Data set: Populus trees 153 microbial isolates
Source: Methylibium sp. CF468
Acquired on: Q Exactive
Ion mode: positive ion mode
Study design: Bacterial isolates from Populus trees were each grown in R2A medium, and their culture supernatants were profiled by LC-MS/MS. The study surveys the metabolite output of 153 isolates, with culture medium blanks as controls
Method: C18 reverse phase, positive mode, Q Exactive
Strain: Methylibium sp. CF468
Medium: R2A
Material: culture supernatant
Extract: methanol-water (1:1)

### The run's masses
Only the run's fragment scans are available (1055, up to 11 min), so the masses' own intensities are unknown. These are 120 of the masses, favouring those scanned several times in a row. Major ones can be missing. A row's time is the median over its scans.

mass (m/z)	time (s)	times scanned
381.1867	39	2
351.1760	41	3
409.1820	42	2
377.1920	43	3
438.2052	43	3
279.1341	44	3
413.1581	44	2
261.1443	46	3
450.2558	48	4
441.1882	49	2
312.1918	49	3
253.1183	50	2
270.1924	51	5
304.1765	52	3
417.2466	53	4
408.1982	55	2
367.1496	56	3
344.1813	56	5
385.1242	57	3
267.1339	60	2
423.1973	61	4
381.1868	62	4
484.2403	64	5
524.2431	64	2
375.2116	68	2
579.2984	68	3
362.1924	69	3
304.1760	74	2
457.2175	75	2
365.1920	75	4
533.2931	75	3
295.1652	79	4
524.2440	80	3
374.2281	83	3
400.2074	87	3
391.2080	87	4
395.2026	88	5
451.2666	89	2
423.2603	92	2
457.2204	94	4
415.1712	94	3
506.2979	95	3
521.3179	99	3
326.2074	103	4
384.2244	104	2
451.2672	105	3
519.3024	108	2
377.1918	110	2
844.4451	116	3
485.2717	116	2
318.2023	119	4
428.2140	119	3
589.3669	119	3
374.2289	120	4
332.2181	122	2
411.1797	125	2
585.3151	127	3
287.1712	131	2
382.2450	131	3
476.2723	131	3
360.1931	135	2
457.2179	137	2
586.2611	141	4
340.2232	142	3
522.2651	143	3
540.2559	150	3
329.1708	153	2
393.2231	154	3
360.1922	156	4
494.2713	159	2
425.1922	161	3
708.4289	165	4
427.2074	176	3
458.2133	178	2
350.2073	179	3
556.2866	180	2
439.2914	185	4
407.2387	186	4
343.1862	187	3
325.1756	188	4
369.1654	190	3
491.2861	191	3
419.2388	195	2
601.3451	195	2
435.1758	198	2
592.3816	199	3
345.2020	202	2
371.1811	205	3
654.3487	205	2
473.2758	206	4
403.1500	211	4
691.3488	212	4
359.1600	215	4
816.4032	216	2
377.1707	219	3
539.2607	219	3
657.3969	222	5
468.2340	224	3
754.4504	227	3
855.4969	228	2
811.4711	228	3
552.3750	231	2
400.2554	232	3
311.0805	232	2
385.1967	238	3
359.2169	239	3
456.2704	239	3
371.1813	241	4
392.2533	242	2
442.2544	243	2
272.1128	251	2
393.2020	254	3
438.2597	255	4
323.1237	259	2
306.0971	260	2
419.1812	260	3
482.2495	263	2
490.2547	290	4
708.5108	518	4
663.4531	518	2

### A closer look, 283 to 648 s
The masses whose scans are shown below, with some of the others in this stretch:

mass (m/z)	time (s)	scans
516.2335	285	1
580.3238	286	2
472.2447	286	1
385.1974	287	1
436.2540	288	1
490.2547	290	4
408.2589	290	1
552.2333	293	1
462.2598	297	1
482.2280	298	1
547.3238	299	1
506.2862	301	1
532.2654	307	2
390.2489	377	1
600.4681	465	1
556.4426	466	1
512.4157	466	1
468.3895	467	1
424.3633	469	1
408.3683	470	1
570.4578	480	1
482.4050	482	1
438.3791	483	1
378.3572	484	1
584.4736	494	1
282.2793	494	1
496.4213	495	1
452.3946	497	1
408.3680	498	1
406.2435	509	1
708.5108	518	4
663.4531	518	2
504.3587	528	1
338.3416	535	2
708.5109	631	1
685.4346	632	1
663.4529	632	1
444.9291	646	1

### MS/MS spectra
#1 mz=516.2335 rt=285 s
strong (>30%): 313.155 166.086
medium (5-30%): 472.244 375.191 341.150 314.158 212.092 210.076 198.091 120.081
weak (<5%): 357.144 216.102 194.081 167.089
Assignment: Precursor loses CO2 to 472.244, C8H13NO5 to 313.155. No formula scored well. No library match.

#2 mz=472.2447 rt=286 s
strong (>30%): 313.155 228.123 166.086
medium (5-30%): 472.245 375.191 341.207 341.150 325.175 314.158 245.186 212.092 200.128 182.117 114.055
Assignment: Tentative composition C25H34N3O6+. Another ion of the same compound would help confirm this. (p = 0.88).
Peak assignments:
  114.055 C5H8NO2+
  166.086 C9H12NO2+
  182.117 C10H16NO2+
  200.128 C10H18NO3+
  212.092 C10H14NO4+
  228.123 C11H18NO4+
  245.186 C12H25N2O3+
  313.155 C18H21N2O3+
  325.175 C16H25N2O5+
  341.150 C19H21N2O4+
  341.207 C17H29N2O5+
  375.191 C20H27N2O5+ (loss of C5H7NO)
  472.245 C25H34N3O6+ precursor

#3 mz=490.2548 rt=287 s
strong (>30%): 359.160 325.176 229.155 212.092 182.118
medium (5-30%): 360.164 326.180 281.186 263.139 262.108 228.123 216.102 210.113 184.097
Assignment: Likely formula C25H35N3O7 ([M+H]+, ion C25H36N3O7+). (p = 0.87).
Peak assignments:
  182.118 C10H16NO2+
  184.097 C9H14NO3+
  210.113 C11H16NO3+
  212.092 C10H14NO4+
  216.102 C13H14NO2+
  228.123 C11H18NO4+
  229.155 C11H21N2O3+
  262.108 C14H16NO4+
  263.139 C14H19N2O3+
  281.186 C15H25N2O3+
  325.176 C16H25N2O5+
  359.160 C19H23N2O5+

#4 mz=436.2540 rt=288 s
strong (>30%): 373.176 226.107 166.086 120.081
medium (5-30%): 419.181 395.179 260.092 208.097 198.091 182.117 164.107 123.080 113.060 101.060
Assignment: Low-mass fragments fit 164.107 C10H14NO+, 123.080 C8H11O+, 113.060 C6H9O2+, 101.060 C5H9O2+. Tentative formulas, best first: C20H38NO9+ 0.45. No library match.

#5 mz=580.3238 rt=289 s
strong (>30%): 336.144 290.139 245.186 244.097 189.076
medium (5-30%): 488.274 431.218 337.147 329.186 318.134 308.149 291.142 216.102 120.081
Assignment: Tentative formulas, best first: C29H46N3O9+ 0.22. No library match.

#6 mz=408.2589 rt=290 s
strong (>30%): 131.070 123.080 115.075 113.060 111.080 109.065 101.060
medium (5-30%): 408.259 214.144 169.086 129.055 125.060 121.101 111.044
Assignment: Tentative composition C19H38NO8+. (p = 0.77).
Peak assignments:
  101.060 C5H9O2+
  109.065 C7H9O+
  111.044 C6H7O2+
  111.080 C7H11O+
  113.060 C6H9O2+
  115.075 C6H11O2+
  121.101 C9H13+
  123.080 C8H11O+
  125.060 C7H9O2+
  129.055 C6H9O3+
  131.070 C6H11O3+
  169.086 C9H13O3+
  214.144 C11H20NO3+
  408.259 C19H38NO8+ precursor

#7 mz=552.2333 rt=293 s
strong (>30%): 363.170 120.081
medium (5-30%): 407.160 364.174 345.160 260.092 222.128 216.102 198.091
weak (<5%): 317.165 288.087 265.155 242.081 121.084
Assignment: Tentative composition C29H34N3O8+. (p = 0.56).
Peak assignments:
  198.091 C13H12NO+
  216.102 C13H14NO2+
  222.128 C16H16N+
  260.092 C14H14NO4+
  317.165 C21H21N2O+
  345.160 C22H21N2O2+
  363.170 C22H23N2O3+
  407.160 C23H23N2O5+

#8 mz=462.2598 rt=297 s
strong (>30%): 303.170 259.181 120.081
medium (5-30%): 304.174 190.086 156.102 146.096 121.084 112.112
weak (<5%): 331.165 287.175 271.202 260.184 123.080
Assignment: Likely formula C24H35N3O6 ([M+H]+, ion C24H36N3O6+). (p = 0.87).
Peak assignments:
  112.112 C7H14N+
  123.080 C8H11O+
  146.096 C10H12N+
  156.102 C8H14NO2+
  190.086 C11H12NO2+
  259.181 C16H23N2O+
  287.175 C17H23N2O2+
  303.170 C17H23N2O3+
  331.165 C18H23N2O4+

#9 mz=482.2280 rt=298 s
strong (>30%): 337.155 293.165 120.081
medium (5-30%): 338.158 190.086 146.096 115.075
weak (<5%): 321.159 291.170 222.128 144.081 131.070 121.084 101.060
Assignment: Likely formula C26H31N3O6 ([M+H]+, ion C26H32N3O6+). (p = 0.87).
Peak assignments:
  101.060 C5H9O2+
  115.075 C6H11O2+
  131.070 C6H11O3+
  146.096 C10H12N+
  190.086 C11H12NO2+
  291.170 C16H23N2O3+
  293.165 C19H21N2O+
  337.155 C20H21N2O3+

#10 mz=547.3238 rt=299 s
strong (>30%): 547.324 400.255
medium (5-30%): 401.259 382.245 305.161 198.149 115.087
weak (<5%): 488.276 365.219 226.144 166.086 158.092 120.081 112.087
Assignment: Likely formula C27H42N6O6 ([M+H]+, ion C27H43N6O6+). (p = 0.80).
Peak assignments:
  112.087 C5H10N3+
  115.087 C5H11N2O+
  166.086 C9H12NO2+
  198.149 C11H20NO2+
  305.161 C15H21N4O3+
  365.219 C18H29N4O4+
  382.245 C18H32N5O4+
  400.255 C18H34N5O5+
  547.324 C27H43N6O6+ precursor

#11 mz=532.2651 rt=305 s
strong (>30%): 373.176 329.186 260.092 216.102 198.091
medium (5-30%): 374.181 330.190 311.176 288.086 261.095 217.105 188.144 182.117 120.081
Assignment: Likely formula C27H37N3O8 ([M+H]+, ion C27H38N3O8+). (p = 0.86).
Peak assignments:
  182.117 C10H16NO2+
  188.144 C13H18N+
  198.091 C13H12NO+
  216.102 C13H14NO2+
  260.092 C14H14NO4+
  288.086 C15H14NO5+
  311.176 C19H23N2O2+
  329.186 C19H25N2O3+
  373.176 C20H25N2O5+

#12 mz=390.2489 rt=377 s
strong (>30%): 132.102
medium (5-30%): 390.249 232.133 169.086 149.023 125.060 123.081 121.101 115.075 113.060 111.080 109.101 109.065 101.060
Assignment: Tentative composition C19H36NO7+. The call may need more than this one scan. (p = 0.54).
Peak assignments:
  101.060 C5H9O2+
  109.065 C7H9O+
  109.101 C8H13+
  111.080 C7H11O+
  113.060 C6H9O2+
  115.075 C6H11O2+
  121.101 C9H13+
  123.081 C8H11O+
  125.060 C7H9O2+
  149.023 C8H5O3+
  169.086 C9H13O3+
  390.249 C19H36NO7+ precursor

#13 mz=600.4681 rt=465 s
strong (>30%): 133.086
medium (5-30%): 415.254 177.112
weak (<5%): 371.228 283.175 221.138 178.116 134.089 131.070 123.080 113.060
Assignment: Likely Polidocanol, CCCCCCCCCCCCOCCOCCOCCOCCOCCOCCOCCOCCOCCO or a close isomer (C30H62O10, [M+NH4]+). (p = 0.76). Class: Organooxygen compounds.
Peak assignments:
  133.086 C6H13O3+
  177.112 C8H17O4+
  221.138 C10H21O5+
  415.254 C18H39O10+

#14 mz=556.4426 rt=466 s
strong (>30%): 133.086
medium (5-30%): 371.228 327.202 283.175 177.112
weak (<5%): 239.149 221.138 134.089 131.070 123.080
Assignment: [M+NH4]+ of C28H58O9; a weak lead is Octaethylene glycol monododecyl ether, CCCCCCCCCCCCOCCOCCOCCOCCOCCOCCOCCOCCO or something close to it. (p = 0.68). Class: Organooxygen compounds.
Peak assignments:
  133.086 C6H13O3+
  177.112 C8H17O4+
  221.138 C10H21O5+
  283.175 C12H27O7+
  327.202 C14H31O8+
  371.228 C16H35O9+

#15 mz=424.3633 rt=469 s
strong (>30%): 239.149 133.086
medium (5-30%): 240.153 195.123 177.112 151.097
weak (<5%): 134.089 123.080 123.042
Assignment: Likely Laureth-5, CCCCCCCCCCCCOCCOCCOCCOCCOCCO or a close isomer (C22H46O6, [M+NH4]+). (p = 0.79).
Peak assignments:
  151.097 C6H15O4+
  195.123 C8H19O5+
  239.149 C10H23O6+
Candidates for C22H46O6 [M+NH4]+, with the chance of each:
  Laureth-5, CCCCCCCCCCCCOCCOCCOCCOCCOCCO 44%
  CCCCCCCCCCC(C)OCCOCCOCCOCCOCCO 17%
  CCCCCCCCCC(CC)OCCOCCOCCOCCOCCO 4%
  CCCCCCCC(CCCC)OCCOCCOCCOCCOCCO 3%
  none of these 32%

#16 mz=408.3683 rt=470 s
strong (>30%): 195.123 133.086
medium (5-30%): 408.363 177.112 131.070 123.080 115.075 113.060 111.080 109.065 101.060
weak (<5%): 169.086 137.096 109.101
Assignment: [M+NH4]+ of C22H46O5; a weak lead is 2-[2-[2-(2-tetradecoxyethoxy)ethoxy]ethoxy]ethanol, CCCCCCCCCCCCCCOCCOCCOCCOCCO or something close to it. (p = 0.67).
Peak assignments:
  101.060 C5H9O2+
  109.065 C7H9O+
  109.101 C8H13+
  111.080 C7H11O+
  113.060 C6H9O2+
  115.075 C6H11O2+
  123.080 C8H11O+
  131.070 C6H11O3+
  137.096 C9H13O+
  195.123 C8H19O5+

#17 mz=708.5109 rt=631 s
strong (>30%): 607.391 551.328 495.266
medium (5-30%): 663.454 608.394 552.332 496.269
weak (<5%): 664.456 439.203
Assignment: Precursor loses C2H7N to 663.454. Tentative formulas, best first: C46H66N3O3+ 0.10. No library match.

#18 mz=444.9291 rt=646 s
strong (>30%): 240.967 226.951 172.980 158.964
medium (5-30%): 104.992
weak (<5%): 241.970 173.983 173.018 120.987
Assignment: Likely inorganic or metal-containing ion. (p = 0.80)

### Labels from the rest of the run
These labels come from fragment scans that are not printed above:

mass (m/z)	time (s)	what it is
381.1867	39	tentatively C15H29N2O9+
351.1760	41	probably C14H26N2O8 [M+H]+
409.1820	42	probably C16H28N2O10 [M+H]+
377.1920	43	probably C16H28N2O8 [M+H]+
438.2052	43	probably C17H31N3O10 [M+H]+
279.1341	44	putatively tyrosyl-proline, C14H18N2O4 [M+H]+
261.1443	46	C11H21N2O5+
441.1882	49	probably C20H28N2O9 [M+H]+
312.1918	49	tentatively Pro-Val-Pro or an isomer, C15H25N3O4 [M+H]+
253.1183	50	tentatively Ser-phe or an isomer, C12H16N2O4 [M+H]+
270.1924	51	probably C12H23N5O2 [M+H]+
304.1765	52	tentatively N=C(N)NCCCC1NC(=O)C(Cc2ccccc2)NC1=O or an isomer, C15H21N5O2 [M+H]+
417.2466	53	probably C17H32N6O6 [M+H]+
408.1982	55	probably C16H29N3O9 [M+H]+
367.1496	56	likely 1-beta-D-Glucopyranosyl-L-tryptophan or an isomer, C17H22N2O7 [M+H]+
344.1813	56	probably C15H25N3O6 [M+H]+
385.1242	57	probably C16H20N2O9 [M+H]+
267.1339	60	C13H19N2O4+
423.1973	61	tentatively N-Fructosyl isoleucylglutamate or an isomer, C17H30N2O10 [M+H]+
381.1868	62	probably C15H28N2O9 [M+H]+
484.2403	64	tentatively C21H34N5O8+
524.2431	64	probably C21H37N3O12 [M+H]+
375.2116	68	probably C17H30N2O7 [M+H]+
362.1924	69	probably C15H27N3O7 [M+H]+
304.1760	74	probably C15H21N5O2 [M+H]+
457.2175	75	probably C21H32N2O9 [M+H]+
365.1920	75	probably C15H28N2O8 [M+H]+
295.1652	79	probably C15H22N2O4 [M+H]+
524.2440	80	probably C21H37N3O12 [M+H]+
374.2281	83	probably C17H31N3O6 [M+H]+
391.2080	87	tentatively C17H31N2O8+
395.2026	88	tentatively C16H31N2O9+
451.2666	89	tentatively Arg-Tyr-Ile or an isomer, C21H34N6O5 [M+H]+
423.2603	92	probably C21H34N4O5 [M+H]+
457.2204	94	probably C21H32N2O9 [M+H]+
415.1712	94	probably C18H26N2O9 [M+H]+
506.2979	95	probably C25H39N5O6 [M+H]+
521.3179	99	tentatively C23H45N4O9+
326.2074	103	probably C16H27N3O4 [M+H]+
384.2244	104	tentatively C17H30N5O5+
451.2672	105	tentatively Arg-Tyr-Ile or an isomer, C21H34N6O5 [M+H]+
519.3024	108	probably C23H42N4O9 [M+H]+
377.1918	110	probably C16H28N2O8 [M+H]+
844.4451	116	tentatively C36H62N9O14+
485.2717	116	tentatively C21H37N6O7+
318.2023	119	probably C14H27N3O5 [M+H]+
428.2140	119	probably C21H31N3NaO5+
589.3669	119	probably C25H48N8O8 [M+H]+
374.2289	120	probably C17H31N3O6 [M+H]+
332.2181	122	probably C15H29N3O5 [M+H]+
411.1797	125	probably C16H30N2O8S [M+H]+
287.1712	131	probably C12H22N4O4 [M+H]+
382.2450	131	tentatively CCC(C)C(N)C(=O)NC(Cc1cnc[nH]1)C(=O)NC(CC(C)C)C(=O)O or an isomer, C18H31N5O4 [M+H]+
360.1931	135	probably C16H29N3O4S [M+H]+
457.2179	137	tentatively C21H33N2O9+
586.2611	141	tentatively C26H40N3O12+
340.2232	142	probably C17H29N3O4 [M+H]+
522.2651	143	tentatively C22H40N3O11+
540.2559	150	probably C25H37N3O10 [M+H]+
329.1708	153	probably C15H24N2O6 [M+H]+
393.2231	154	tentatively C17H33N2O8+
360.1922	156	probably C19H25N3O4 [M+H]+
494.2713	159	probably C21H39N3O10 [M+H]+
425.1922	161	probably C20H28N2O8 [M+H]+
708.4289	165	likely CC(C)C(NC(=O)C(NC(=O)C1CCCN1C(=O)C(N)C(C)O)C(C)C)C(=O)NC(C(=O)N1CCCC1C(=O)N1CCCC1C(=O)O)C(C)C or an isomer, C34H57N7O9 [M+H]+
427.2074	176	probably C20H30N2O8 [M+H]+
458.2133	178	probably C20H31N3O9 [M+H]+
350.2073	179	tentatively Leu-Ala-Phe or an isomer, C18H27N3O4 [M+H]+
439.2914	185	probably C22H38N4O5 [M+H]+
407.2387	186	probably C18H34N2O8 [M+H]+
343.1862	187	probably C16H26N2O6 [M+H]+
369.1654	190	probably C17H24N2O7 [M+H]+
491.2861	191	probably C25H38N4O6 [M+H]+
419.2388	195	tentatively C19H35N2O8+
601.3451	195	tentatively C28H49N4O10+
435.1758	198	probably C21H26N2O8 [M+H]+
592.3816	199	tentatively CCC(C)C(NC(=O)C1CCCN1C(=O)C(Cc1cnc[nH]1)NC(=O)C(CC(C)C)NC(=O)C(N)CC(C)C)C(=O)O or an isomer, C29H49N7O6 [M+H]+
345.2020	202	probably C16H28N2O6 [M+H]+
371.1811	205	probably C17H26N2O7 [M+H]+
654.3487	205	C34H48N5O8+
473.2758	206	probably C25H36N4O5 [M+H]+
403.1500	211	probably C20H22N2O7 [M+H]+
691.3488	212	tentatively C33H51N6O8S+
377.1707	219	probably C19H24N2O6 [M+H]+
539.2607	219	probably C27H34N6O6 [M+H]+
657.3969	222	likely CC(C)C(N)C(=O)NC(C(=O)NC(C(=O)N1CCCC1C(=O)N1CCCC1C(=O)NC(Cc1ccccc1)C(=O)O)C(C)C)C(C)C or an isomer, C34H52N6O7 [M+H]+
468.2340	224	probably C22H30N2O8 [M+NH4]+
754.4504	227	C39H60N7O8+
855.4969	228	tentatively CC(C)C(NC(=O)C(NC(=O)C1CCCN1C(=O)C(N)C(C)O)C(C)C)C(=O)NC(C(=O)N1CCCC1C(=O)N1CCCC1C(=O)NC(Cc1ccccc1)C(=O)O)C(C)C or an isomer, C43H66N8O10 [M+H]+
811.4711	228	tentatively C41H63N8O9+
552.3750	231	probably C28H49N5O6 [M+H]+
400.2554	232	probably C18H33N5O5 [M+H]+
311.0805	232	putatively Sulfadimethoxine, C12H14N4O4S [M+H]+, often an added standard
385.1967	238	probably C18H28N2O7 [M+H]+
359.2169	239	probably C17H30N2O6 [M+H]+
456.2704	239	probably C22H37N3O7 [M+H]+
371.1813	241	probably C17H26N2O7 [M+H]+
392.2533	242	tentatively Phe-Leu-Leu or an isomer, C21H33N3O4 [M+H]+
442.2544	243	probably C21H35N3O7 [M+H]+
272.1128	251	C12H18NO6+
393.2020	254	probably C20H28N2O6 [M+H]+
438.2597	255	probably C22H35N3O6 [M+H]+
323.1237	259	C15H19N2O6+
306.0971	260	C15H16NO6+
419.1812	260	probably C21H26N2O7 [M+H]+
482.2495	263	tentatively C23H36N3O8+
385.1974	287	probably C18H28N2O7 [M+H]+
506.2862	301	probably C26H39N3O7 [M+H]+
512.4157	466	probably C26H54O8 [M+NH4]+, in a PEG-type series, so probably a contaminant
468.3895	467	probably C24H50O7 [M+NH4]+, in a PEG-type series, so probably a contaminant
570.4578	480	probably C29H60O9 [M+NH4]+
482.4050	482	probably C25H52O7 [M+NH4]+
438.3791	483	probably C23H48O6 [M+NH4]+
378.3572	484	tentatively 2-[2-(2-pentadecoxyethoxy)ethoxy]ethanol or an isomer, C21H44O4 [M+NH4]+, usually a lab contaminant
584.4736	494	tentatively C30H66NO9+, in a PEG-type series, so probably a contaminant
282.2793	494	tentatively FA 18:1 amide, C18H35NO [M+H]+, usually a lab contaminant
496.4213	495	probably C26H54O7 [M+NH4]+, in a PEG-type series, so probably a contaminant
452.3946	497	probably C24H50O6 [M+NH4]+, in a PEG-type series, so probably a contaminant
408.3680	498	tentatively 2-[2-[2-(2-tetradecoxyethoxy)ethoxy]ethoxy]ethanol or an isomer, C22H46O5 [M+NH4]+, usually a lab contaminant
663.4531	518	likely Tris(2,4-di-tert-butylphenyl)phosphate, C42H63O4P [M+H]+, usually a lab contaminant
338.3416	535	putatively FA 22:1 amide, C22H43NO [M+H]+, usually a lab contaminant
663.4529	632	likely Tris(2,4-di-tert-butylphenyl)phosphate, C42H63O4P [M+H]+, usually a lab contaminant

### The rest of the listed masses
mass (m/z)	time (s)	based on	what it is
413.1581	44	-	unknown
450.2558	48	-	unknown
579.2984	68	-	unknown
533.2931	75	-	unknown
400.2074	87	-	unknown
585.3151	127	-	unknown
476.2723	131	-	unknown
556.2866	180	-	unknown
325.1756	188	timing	probably [M+H-H2O]+ of the molecule that gives 343.1862 (C16H26N2O6)
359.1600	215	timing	probably [M+H-H2O]+ of the molecule that gives 377.1707 (C19H24N2O6)
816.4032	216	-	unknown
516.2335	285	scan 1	unknown
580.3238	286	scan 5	unknown
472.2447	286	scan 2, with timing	probably [M+H-H2O]+ of the molecule that gives 490.2547 (C25H35N3O7)
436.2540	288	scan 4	unknown
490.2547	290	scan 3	probably C25H35N3O7 [M+H]+
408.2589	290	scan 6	tentatively C19H38NO8+
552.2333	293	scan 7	tentatively C29H34N3O8+
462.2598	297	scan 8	probably C24H35N3O6 [M+H]+
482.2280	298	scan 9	probably C26H31N3O6 [M+H]+
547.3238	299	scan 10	probably C27H42N6O6 [M+H]+
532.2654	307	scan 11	probably C27H37N3O8 [M+H]+
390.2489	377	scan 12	tentatively C19H36NO7+
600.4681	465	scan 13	likely Polidocanol or an isomer, C30H62O10 [M+NH4]+, usually a lab contaminant
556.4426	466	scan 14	tentatively Octaethylene glycol monododecyl ether or an isomer, C28H58O9 [M+NH4]+, usually a lab contaminant
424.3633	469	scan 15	likely Laureth-5 or an isomer, C22H46O6 [M+NH4]+, usually a lab contaminant
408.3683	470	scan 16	tentatively 2-[2-[2-(2-tetradecoxyethoxy)ethoxy]ethoxy]ethanol or an isomer, C22H46O5 [M+NH4]+, usually a lab contaminant
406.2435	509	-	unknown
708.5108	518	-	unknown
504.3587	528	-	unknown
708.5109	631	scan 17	unknown
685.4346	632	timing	probably [M+Na]+ of the molecule that gives 663.4529 (likely Tris(2,4-di-tert-butylphenyl)phosphate), usually a lab contaminant
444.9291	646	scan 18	probably an inorganic or metal-containing ion

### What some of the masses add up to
- At 187 s, 2 masses probably come from one molecule, C16H26N2O6: 343.1862 [M+H]+ and 325.1756 [M+H-H2O]+.
- At 219 s, 2 masses probably come from one molecule, C19H24N2O6: 377.1707 [M+H]+ and 359.1600 [M+H-H2O]+.
- At 290 s, 2 masses probably come from one molecule, C25H35N3O7: 490.2547 [M+H]+ and 472.2447 [M+H-H2O]+.
- At 632 s, 2 masses probably come from one molecule, likely Tris(2,4-di-tert-butylphenyl)phosphate (C42H63O4P), usually a lab contaminant: 663.4529 [M+H]+ and 685.4346 [M+Na]+.